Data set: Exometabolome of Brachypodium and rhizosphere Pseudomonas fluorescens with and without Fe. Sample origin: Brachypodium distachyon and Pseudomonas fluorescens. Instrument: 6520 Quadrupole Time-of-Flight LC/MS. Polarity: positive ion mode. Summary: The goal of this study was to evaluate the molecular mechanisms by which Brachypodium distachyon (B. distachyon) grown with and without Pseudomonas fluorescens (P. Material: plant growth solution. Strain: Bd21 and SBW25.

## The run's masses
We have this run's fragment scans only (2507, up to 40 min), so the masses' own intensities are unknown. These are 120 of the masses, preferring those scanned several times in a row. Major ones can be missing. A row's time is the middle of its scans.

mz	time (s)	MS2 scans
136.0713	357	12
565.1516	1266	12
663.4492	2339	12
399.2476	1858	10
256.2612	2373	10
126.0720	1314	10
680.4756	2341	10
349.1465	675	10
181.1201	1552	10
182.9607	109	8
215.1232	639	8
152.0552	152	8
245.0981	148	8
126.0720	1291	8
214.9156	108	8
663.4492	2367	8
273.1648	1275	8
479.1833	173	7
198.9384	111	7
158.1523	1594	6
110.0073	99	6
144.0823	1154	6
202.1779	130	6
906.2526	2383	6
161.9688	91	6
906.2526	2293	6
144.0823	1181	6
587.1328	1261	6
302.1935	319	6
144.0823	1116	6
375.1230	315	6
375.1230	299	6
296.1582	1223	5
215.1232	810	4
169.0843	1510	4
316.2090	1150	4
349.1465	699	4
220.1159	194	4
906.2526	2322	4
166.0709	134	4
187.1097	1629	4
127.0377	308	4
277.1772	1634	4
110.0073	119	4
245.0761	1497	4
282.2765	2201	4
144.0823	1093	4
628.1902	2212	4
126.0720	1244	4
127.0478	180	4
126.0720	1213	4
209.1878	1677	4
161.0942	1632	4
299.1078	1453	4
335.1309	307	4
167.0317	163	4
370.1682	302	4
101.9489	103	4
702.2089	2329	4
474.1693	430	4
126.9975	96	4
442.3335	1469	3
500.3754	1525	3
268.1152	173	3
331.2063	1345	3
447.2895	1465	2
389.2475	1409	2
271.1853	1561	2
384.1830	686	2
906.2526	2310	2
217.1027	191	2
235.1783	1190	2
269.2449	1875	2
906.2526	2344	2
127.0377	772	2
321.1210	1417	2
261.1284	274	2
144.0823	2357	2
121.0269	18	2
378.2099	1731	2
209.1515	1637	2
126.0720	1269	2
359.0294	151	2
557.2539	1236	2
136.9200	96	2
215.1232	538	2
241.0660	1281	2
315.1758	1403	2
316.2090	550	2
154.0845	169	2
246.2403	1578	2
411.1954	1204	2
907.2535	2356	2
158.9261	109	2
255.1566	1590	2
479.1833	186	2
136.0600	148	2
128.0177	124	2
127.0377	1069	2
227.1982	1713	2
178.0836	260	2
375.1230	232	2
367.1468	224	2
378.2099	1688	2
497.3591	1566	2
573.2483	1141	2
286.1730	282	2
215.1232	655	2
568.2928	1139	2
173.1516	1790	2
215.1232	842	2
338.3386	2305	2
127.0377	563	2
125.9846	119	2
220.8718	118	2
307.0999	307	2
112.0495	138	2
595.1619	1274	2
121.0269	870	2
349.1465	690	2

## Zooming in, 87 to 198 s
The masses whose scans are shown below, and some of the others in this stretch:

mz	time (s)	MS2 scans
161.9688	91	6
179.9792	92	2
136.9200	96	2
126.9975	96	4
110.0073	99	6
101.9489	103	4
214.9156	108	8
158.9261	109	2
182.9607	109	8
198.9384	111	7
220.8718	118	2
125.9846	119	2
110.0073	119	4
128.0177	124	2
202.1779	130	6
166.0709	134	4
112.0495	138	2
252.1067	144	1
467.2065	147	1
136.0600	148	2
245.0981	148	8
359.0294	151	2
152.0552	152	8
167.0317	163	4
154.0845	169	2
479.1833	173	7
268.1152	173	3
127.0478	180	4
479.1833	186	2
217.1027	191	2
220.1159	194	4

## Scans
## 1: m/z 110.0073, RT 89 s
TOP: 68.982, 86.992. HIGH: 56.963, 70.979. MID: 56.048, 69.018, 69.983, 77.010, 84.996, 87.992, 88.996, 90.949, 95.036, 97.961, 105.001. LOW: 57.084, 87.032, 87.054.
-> Reads as magnesium adduct ion (MgC3H4NO2+). A better scan would help confirm this. (p = 0.68)

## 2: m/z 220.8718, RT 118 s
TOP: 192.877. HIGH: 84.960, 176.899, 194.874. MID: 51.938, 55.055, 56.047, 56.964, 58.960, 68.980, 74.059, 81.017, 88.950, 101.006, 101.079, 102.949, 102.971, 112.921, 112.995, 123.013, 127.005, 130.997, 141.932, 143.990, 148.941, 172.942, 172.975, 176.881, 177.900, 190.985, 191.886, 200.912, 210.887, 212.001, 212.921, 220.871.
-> Mass differences fit CO to 192.877.

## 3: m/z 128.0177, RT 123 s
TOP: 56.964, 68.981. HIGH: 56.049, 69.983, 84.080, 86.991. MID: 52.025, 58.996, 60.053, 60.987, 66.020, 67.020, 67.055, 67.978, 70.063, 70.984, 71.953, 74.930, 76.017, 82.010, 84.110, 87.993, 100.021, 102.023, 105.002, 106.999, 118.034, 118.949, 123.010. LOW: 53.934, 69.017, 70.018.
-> By mass alone: 56.049 C3H6N+.

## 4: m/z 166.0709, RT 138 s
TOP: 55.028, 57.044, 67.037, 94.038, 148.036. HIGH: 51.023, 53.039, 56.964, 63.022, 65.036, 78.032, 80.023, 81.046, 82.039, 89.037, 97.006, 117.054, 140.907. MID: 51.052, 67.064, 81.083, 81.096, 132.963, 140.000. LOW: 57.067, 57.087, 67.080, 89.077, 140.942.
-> Likely formula C6H7N5O ([M+H]+, ion C6H8N5O+).

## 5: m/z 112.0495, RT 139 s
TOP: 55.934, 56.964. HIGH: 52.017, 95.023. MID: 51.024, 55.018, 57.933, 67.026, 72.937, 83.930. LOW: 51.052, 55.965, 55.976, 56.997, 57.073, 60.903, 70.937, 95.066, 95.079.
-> Likely formula C4H5N3O ([M+H]+, ion C4H6N3O+). Much of the strong signal is not assigned to this ion.

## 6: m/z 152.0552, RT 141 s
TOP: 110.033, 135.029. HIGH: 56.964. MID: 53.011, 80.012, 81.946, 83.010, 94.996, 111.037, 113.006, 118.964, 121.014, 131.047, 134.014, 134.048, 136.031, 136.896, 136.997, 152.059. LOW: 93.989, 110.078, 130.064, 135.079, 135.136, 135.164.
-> Composition C5H6N5O+; not identified further. (p = 1.00).
Fragment ions: m/z 110.033 C4H4N3O+ loss of CH2N2; m/z 121.014 C4HN4O+ loss of CH5N; m/z 135.029 C5H3N4O+ loss of NH3

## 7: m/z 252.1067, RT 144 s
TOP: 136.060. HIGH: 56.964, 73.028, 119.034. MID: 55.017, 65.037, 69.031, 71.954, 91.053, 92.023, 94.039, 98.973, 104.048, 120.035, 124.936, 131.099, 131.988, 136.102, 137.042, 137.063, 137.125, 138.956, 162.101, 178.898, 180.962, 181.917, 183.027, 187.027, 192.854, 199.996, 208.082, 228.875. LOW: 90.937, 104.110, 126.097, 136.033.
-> Likely formula C10H13N5O3 ([M+H]+, ion C10H14N5O3+). (p = 0.89). Class: Imidazopyrimidines.
Fragment ions: m/z 55.017 C3H3O+; m/z 73.028 C3H5O2+; m/z 91.053 C7H7+; m/z 92.023 C4H2N3+; m/z 94.039 C4H4N3+; m/z 104.048 C7H6N+; m/z 119.034 C5H3N4+; m/z 136.060 C5H6N5+; m/z 162.101 C9H12N3+ loss of CH2N2O3
Candidates for C10H13N5O3 [M+H]+, with the chance of each: cordycepin, Nc1ncnc2c1ncn2C1OC(CO)CC1O: 0.06; 5'-deoxyadenosine, CC1OC(n2cnc3c(N)ncnc32)C(O)C1O: 0.05; something else: 0.89

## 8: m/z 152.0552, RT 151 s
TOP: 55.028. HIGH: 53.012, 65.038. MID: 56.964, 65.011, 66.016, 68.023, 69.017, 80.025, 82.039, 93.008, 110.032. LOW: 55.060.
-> Composition C5H6N5O+; not identified further. (p = 0.93).
Fragment ions: m/z 53.012 C2HN2+ loss of C3H5N3O; m/z 55.028 C2H3N2+ loss of C3H3N3O; m/z 82.039 C3H4N3+ loss of C2H2N2O; m/z 93.008 C4HN2O+ loss of CH5N3

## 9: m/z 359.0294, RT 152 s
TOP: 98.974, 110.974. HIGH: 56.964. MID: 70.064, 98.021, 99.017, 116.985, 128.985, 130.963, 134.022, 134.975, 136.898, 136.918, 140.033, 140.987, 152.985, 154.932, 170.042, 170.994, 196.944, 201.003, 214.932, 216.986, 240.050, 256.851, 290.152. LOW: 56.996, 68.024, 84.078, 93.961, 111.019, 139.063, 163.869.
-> By mass alone: 140.033 C6H6NO3+, 99.017 C3H3N2O2+, 70.064 C4H8N+.

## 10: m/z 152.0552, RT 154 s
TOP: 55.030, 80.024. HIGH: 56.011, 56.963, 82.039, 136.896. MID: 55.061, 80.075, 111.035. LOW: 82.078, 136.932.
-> Composition C5H6N5O+; not identified further. (p = 0.99).
Fragment ions: m/z 55.030 C2H3N2+ loss of C3H3N3O; m/z 80.024 C3H2N3+ loss of C2H4N2O; m/z 82.039 C3H4N3+ loss of C2H2N2O

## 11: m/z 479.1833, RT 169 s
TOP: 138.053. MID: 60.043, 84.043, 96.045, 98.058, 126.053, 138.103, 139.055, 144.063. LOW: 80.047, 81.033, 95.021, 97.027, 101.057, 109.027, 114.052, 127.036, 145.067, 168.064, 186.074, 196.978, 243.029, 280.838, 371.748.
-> Composition C19H31N2O12+; not identified further. (p = 1.00).
Fragment ions: m/z 60.043 C2H6NO+; m/z 84.043 C4H6NO+; m/z 96.045 C5H6NO+; m/z 98.058 C5H8NO+; m/z 126.053 C6H8NO2+; m/z 138.053 C7H8NO2+

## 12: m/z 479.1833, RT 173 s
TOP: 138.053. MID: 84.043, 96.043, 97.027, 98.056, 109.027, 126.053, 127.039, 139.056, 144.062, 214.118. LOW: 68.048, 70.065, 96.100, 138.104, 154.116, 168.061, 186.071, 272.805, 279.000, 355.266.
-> Composition C19H31N2O12+; not identified further. (p = 1.00).
Fragment ions: m/z 70.065 C4H8N+; m/z 96.043 C5H6NO+; m/z 97.027 C5H5O2+; m/z 109.027 C6H5O2+; m/z 126.053 C6H8NO2+; m/z 127.039 C6H7O3+; m/z 138.053 C7H8NO2+

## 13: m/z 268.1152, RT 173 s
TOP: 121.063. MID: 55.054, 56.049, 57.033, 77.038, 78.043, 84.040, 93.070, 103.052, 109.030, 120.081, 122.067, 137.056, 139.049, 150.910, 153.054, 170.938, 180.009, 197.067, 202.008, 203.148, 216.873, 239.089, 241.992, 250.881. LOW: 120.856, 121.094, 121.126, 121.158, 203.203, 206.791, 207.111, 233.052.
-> Likely formula C13H17NO5 ([M+H]+, ion C13H18NO5+). (p = 0.79).
Fragment ions: m/z 55.054 C4H7+; m/z 56.049 C3H6N+; m/z 57.033 C3H5O+; m/z 77.038 C6H5+; m/z 103.052 C8H7+; m/z 120.081 C8H10N+; m/z 121.063 C8H9O+; m/z 153.054 C8H9O3+; m/z 197.067 C9H11NO4+•; m/z 239.089 C12H15O5+ loss of CH3N

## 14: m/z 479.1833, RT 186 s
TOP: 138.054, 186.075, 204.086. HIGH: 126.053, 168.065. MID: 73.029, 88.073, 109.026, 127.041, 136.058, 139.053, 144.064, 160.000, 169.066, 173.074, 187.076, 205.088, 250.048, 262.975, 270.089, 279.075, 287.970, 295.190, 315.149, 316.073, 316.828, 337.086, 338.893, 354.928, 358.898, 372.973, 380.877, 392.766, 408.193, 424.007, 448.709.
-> Composition C19H31N2O12+; not identified further. (p = 0.98).
Fragment ions: m/z 73.029 C3H5O2+; m/z 126.053 C6H8NO2+; m/z 127.041 C9H5N+•; m/z 138.054 C7H8NO2+; m/z 139.053 C11H7+; m/z 144.064 C6H10NO3+; m/z 168.065 C8H10NO3+; m/z 186.075 C8H12NO4+; m/z 204.086 C8H14NO5+; m/z 250.048 C15H8NO3+; m/z 295.190 C17H27O4+; m/z 337.086 C11H17N2O10+
Candidates, with the chance of each: (NAG)(NAM)-None, CC(=O)NC1C(OC2C(CO)OC(O)C(NC(C)=O)C2OC(C)C(=O)O)OC(CO)C(O)C1O as [M+H-H2O]+: 0.08; (NAG)(anNAM)-None, CC(=O)NC1C(OC2C3COC(O3)C(NC(C)=O)C2OC(C)C(=O)O)OC(CO)C(O)C1O as [M+H]+: 0.03; something else: 0.89

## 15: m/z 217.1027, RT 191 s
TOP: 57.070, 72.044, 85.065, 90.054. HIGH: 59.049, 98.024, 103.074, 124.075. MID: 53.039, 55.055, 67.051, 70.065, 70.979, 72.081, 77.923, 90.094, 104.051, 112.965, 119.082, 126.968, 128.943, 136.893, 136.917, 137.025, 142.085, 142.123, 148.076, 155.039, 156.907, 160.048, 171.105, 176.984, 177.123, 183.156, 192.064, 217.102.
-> By mass alone: 59.049 C3H7O+, 57.070 C4H9+, 55.055 C4H7+, 53.039 C4H5+.

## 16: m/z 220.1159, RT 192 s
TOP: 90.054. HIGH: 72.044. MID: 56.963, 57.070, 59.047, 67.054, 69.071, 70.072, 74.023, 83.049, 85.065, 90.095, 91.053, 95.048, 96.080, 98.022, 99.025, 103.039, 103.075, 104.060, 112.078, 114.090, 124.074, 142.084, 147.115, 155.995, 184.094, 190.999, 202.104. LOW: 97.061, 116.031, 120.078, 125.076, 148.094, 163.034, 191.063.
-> C9H17NO5, [M+H]+: pantothenic acid or an isomer (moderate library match). CC(C)(CO)C(O)C(=O)NCCC(=O)O.
Fragment ions: m/z 57.070 C4H9+; m/z 67.054 C5H7+; m/z 72.044 C3H6NO+; m/z 74.023 C2H4NO2+; m/z 83.049 C5H7O+; m/z 85.065 C5H9O+; m/z 90.054 C3H8NO2+; m/z 95.048 C6H7O+; m/z 96.080 C6H10N+; m/z 103.075 C5H11O2+; m/z 124.074 C7H10NO+; m/z 202.104 C9H16NO4+ loss of H2O

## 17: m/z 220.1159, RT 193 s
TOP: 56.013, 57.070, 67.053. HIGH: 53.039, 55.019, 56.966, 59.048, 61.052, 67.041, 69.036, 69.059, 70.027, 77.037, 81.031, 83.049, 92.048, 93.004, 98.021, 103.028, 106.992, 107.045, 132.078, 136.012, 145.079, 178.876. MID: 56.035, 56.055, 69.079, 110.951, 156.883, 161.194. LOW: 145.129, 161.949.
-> Likely formula C9H17NO5 ([M+H]+, ion C9H18NO5+). (p = 0.85).
Fragment ions: m/z 56.013 C2H2NO+; m/z 57.070 C4H9+; m/z 59.048 C3H7O+; m/z 67.053 C5H7+; m/z 70.027 C3H4NO+; m/z 77.037 C6H5+; m/z 83.049 C5H7O+; m/z 92.048 C6H6N+
Candidates for C9H17NO5 [M+H]+, with the chance of each: pantothenic acid, CC(C)(CO)C(O)C(=O)NCCC(=O)O: 0.32; something else: 0.68

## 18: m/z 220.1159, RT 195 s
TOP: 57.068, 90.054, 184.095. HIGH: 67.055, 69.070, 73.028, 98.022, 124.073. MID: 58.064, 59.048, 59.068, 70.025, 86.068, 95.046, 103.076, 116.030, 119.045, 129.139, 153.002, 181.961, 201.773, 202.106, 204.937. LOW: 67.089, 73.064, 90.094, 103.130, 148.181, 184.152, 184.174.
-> Tentative: pantothenic acid (C9H17NO5, [M+H]+), CC(C)(CO)C(O)C(=O)NCCC(=O)O, or a close isomer.
Fragment ions: m/z 57.068 C4H9+; m/z 59.048 C3H7O+; m/z 67.055 C5H7+; m/z 69.070 C5H9+; m/z 73.028 C3H5O2+; m/z 73.064 C4H9O+; m/z 90.054 C3H8NO2+; m/z 98.022 C4H4NO2+; m/z 184.095 C9H14NO3+ loss of 2 H2O; m/z 202.106 C9H16NO4+ loss of H2O

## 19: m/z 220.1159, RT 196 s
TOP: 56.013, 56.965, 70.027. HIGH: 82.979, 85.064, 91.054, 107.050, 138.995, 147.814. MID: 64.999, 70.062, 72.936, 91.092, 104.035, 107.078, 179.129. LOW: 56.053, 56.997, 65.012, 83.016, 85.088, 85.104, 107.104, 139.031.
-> Tentatively pantothenic acid, CC(C)(CO)C(O)C(=O)NCCC(=O)O or a related isomer (C9H17NO5, [M+H]+).

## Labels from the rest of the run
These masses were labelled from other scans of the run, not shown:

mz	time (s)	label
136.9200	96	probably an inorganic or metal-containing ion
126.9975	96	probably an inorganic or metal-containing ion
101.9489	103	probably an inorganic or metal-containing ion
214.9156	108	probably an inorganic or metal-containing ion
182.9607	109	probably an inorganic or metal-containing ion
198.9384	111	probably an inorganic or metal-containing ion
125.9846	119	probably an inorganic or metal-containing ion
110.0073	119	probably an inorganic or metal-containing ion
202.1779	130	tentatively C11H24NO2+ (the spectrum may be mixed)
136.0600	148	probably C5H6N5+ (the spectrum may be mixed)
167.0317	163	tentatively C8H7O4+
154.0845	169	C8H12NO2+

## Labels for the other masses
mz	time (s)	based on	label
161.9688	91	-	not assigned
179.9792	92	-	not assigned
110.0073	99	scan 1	probably a magnesium adduct ion
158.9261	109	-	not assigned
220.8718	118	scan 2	not assigned
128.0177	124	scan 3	not assigned
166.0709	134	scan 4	probably C6H7N5O [M+H]+
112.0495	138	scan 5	probably C4H5N3O [M+H]+ (the spectrum may be mixed)
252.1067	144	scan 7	probably C10H13N5O3 [M+H]+
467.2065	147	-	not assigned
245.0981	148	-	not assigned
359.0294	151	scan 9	not assigned
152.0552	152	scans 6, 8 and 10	C5H6N5O+
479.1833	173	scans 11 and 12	C19H31N2O12+
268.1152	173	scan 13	probably C13H17NO5 [M+H]+
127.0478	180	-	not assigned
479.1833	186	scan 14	C19H31N2O12+
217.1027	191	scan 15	not assigned
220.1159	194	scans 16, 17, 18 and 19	tentatively pantothenic acid or an isomer, C9H17NO5 [M+H]+